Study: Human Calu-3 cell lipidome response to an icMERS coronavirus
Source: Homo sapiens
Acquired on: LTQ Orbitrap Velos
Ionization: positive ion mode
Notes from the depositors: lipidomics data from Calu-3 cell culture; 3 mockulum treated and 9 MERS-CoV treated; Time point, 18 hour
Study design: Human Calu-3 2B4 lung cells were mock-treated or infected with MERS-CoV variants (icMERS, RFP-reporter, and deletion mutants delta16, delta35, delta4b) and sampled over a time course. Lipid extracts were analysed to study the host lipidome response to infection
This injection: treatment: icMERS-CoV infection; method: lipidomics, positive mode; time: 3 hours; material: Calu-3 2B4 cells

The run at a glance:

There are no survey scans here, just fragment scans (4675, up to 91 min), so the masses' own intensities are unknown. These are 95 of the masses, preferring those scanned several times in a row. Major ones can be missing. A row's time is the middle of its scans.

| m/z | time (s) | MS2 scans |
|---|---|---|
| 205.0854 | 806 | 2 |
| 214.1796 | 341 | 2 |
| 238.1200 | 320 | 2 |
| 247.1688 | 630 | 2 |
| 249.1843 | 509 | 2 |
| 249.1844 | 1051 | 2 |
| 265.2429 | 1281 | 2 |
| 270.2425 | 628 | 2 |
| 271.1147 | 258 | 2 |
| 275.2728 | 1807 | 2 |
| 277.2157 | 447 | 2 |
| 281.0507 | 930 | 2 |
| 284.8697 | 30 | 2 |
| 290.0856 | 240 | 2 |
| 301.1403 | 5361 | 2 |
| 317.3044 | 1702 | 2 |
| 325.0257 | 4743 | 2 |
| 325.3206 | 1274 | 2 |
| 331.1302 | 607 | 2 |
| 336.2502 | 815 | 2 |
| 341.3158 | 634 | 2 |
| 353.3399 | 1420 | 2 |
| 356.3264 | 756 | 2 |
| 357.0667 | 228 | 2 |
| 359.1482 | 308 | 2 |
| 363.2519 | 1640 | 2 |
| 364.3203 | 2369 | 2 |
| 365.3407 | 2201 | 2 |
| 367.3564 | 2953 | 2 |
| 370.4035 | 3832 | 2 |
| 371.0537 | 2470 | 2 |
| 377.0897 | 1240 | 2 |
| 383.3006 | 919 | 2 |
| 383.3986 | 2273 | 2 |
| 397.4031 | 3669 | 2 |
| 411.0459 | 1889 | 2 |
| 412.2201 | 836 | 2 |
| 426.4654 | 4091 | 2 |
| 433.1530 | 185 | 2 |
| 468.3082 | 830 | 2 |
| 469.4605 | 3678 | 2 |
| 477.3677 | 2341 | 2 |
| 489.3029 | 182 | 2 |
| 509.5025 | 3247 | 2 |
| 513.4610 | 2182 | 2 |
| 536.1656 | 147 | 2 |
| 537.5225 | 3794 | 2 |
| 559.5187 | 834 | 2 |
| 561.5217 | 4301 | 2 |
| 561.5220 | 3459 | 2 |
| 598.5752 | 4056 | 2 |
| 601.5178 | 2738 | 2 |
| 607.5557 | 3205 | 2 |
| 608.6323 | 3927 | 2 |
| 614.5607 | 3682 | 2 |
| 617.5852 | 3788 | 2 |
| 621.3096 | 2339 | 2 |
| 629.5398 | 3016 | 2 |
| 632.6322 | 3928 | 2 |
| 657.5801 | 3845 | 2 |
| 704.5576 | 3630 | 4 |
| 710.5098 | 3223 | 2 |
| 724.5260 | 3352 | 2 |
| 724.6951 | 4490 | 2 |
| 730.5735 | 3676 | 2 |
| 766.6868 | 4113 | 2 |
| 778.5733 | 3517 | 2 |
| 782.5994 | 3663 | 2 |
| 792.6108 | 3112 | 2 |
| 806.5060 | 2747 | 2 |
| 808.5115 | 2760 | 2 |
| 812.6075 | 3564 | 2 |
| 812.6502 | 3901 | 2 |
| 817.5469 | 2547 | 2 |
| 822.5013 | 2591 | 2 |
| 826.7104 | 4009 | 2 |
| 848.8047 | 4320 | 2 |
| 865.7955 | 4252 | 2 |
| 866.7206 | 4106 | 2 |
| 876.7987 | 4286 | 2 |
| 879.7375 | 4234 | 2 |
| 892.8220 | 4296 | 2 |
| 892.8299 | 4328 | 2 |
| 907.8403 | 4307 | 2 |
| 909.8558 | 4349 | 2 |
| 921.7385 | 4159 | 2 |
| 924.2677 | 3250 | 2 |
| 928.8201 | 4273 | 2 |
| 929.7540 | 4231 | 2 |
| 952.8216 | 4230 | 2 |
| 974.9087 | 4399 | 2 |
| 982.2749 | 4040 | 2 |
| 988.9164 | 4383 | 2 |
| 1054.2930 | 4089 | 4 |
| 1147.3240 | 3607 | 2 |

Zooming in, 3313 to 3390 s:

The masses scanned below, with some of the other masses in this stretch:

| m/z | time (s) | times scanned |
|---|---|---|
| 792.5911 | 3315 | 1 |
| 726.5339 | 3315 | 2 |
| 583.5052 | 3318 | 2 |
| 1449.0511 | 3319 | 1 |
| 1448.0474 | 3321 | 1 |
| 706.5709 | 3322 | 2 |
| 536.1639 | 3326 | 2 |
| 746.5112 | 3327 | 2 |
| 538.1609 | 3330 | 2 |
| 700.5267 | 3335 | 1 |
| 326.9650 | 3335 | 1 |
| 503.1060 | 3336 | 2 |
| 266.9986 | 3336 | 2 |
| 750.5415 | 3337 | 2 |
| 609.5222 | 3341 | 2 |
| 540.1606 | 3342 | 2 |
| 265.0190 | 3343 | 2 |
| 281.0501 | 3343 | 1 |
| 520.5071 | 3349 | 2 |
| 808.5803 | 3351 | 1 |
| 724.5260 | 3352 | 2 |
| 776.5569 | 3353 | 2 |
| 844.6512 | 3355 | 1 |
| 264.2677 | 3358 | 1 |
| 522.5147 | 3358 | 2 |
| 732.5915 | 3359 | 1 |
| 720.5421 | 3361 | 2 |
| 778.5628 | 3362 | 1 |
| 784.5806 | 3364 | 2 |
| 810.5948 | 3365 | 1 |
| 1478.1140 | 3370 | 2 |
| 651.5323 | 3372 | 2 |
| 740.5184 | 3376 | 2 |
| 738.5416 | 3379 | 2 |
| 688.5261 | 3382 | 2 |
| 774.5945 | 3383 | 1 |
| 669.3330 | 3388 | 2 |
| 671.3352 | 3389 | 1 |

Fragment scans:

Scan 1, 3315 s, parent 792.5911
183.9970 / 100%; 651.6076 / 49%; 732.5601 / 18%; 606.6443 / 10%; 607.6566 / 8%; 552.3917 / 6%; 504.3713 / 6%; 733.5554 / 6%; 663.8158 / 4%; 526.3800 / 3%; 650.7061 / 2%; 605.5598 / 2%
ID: Ion formula probably C46H83NO7P+. A better scan would help confirm this. Some main peaks are unassigned, so the spectrum may be mixed.

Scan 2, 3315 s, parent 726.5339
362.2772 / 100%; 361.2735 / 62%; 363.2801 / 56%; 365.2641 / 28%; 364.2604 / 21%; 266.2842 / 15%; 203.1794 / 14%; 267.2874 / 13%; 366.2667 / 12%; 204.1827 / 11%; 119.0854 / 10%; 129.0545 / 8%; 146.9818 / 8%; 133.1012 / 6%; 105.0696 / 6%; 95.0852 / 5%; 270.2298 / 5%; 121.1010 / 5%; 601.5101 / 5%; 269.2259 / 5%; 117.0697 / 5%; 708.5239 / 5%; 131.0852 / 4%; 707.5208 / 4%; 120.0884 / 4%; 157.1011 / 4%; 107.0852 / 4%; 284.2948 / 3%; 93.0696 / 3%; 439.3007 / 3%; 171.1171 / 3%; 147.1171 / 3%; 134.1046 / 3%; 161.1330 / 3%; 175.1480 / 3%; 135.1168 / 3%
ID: Ion formula probably C41H75NO7P+. The selected precursor is its M+2 isotope peak.

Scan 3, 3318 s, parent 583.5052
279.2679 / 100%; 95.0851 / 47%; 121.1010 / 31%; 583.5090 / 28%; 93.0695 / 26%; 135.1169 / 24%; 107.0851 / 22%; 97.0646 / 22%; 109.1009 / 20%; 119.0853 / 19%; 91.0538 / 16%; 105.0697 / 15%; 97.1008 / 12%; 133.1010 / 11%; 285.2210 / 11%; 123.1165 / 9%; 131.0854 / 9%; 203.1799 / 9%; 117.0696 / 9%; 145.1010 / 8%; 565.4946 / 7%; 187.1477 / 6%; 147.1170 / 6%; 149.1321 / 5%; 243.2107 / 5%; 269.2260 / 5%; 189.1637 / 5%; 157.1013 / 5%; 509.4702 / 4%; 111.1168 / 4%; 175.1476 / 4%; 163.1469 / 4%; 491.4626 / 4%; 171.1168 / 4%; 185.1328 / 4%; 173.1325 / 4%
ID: Ion formula probably C39H67O3+.
Assigned peaks: 583.5090 = precursor; 509.4702 = C36H61O+ (loss of C3H6O2); 491.4626 = C36H59+ (loss of C3H8O3); 285.2210 = C20H29O+; 279.2679 = C19H35O+; 269.2260 = C20H29+; 243.2107 = C18H27+; 203.1799 = C15H23+; 189.1637 = C14H21+; 187.1477 = C14H19+; 175.1476 = C13H19+; 157.1013 = C12H13+; 149.1321 = C11H17+; 147.1170 = C11H15+; 145.1010 = C11H13+; 135.1169 = C10H15+; 133.1010 = C10H13+; 131.0854 = C10H11+; 123.1165 = C9H15+; 121.1010 = C9H13+; 119.0853 = C9H11+; 117.0696 = C9H9+; 111.1168 = C8H15+; 109.1009 = C8H13+; 107.0851 = C8H11+; 105.0697 = C8H9+; 97.1008 = C7H13+; 97.0646 = C6H9O+; 95.0851 = C7H11+; 93.0695 = C7H9+; 91.0538 = C7H7+

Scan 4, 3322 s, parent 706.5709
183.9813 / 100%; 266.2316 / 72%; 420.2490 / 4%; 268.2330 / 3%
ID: Ion formula probably C39H81NO7P+. A better scan would help confirm this. Some main peaks are unassigned, so the spectrum may be mixed.

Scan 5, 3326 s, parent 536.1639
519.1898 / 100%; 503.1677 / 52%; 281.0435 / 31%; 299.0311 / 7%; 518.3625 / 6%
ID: Likely siloxane background ion. A better scan would help confirm this.

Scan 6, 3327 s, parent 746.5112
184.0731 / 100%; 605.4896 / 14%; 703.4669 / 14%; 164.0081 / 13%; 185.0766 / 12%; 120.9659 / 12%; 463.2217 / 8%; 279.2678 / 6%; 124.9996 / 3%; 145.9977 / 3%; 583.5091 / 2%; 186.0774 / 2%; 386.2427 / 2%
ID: Ion formula probably C41H74NNaO7P+. A better scan would help confirm this.
Assigned peaks: 703.4669 = C39H69NaO7P+ (loss of C2H5N); 605.4896 = C39H66NaO3+; 463.2217 = C23H37NaO6P+; 279.2678 = C19H35O+; 164.0081 = C2H8NNaO4P+

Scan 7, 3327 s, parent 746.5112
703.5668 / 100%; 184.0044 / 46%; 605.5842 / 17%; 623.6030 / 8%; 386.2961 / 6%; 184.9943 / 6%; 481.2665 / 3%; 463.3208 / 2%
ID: Ion formula probably C41H74NNaO7P+. A better scan would help confirm this. Some main peaks are unassigned, so the spectrum may be mixed.

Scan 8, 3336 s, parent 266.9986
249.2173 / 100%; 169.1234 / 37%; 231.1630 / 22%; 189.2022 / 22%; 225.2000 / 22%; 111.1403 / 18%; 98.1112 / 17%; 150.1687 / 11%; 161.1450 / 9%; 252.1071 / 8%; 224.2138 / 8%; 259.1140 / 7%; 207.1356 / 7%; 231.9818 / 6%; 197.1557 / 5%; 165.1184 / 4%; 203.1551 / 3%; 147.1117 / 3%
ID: Likely inorganic or metal-containing ion. A better scan would help confirm this.

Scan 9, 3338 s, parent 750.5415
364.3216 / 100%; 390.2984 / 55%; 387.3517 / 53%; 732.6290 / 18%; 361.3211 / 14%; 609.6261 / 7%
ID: Ion formula probably C43H77NO7P+. Class: Glycerophospholipids. A better scan would help confirm this.
Assigned peaks: 390.2984 = C24H40NO3+; 364.3216 = C23H42NO2+

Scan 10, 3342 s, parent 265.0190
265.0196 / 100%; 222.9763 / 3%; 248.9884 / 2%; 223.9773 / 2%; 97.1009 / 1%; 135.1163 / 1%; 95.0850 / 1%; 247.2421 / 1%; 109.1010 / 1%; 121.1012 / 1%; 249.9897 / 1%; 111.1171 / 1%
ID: Likely inorganic or metal-containing ion. A better scan would help confirm this.

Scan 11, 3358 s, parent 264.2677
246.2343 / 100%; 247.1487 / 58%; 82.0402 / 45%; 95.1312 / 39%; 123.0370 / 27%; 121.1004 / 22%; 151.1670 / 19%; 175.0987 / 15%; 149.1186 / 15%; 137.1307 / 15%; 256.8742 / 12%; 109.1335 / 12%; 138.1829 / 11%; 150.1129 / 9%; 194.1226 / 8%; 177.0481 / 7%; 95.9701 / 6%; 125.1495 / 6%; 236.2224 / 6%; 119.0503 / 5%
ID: Ion formula probably C18H34N+. Some main peaks are unassigned, so the spectrum may be mixed.

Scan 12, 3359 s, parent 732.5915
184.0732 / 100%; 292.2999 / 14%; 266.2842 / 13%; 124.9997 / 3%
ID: Probably PC O-33:1, C41H82NO7P, as [M+H]+.
Assigned peaks: 292.2999 = C20H38N+; 266.2842 = C18H36N+; 184.0732 = C5H15NO4P+

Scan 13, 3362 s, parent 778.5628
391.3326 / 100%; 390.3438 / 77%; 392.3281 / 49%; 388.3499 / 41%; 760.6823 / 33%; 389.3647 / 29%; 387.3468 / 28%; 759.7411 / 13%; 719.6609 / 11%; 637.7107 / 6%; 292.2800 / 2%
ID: A weak lead: PE 40:5, C45H80NO8P, [M+H-H2O]+. The selected precursor is its M+2 isotope peak.

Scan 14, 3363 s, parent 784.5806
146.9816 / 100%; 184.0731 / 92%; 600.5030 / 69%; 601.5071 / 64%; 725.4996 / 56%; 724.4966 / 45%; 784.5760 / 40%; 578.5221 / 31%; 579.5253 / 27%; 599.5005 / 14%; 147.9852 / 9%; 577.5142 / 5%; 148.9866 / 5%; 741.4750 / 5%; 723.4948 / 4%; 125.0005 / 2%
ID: The ion is C44H83NO8P+. Class: Glycerophospholipids. A better scan would help confirm this.
Assigned peaks: 784.5760 = precursor; 601.5071 = C38H67NO4+•; 599.5005 = C39H67O4+; 184.0731 = C5H15NO4P+

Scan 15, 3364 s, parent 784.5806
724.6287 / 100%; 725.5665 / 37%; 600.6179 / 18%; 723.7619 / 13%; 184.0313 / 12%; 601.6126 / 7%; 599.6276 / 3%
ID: Ion formula probably C44H83NO8P+. A better scan would help confirm this. Some main peaks are unassigned, so the spectrum may be mixed.

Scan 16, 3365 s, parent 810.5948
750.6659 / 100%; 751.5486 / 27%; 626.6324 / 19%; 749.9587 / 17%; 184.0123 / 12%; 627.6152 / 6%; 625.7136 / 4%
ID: Ion formula probably C46H85NO8P+. A better scan would help confirm this. Some main peaks are unassigned, so the spectrum may be mixed.

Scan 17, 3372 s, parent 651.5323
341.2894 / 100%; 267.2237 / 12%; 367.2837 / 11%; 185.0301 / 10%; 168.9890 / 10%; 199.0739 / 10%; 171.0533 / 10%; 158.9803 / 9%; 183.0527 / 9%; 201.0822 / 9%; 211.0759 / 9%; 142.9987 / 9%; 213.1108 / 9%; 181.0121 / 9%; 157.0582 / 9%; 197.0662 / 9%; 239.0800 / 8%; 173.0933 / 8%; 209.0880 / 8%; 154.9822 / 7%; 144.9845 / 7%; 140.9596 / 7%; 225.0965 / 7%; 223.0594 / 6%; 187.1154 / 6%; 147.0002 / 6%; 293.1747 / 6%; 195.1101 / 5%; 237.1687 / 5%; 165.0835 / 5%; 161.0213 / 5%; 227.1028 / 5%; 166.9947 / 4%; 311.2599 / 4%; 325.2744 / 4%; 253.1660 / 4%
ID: The ion is C43H71O4+. A better scan would help confirm this. Some main peaks are unassigned, so the spectrum may be mixed.

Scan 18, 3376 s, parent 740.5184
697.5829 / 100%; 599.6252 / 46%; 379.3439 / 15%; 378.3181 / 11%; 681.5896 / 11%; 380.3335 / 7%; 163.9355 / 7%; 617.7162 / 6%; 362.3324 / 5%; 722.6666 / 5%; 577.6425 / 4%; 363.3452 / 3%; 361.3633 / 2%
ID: The ion is C39H76NNaO8P+. A better scan would help confirm this. Some main peaks are unassigned, so the spectrum may be mixed.

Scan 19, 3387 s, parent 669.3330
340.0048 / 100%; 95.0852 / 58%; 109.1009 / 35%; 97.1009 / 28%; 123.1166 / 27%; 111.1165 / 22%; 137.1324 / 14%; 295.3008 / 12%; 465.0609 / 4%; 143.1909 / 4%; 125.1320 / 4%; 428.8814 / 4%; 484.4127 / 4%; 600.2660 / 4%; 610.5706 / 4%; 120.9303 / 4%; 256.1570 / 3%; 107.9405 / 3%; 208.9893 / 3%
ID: Small ions: 137.1324 C10H17+, 123.1166 C9H15+, 111.1165 C8H15+, 109.1009 C8H13+, 97.1009 C7H13+, 95.0852 C7H11+.

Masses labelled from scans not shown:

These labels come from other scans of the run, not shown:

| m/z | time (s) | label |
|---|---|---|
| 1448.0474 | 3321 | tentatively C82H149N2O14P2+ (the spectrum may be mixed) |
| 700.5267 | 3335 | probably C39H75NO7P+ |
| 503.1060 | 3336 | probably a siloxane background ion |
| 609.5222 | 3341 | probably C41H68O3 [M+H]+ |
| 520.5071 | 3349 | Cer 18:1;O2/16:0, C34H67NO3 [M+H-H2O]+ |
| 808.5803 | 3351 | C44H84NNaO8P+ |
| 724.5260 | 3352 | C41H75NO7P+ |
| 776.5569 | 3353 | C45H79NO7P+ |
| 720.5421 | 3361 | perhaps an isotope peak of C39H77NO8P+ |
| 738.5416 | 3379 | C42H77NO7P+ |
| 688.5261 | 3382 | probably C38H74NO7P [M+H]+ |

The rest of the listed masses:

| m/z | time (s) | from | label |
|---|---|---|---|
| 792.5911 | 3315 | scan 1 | tentatively C46H83NO7P+ (the spectrum may be mixed) |
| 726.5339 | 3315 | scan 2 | perhaps an isotope peak of C41H75NO7P+ |
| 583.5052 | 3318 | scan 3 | tentatively C39H67O3+ |
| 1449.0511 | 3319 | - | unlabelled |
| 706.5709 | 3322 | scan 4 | tentatively C39H81NO7P+ (the spectrum may be mixed) |
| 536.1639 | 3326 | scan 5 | probably a siloxane background ion |
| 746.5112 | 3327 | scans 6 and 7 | tentatively C41H74NNaO7P+ |
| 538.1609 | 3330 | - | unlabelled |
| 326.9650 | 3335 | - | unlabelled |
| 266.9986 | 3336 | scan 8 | probably an inorganic or metal-containing ion |
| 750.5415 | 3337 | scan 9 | tentatively C43H77NO7P+ |
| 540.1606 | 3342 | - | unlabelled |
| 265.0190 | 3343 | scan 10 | probably an inorganic or metal-containing ion |
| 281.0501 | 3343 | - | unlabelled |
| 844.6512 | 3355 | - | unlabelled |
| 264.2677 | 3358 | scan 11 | tentatively C18H34N+ (the spectrum may be mixed) |
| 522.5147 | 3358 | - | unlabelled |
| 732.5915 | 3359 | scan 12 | likely PC O-33:1, C41H82NO7P [M+H]+ |
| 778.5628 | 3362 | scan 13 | perhaps an isotope peak of C45H79NO7P+ |
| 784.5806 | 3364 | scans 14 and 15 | probably C44H83NO8P+ |
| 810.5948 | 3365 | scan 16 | tentatively C46H85NO8P+ (the spectrum may be mixed) |
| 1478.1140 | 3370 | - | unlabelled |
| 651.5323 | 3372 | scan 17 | probably C43H71O4+ (the spectrum may be mixed) |
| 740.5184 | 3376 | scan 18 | probably C39H76NNaO8P+ (the spectrum may be mixed) |
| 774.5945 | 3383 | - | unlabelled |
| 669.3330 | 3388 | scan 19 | unlabelled |
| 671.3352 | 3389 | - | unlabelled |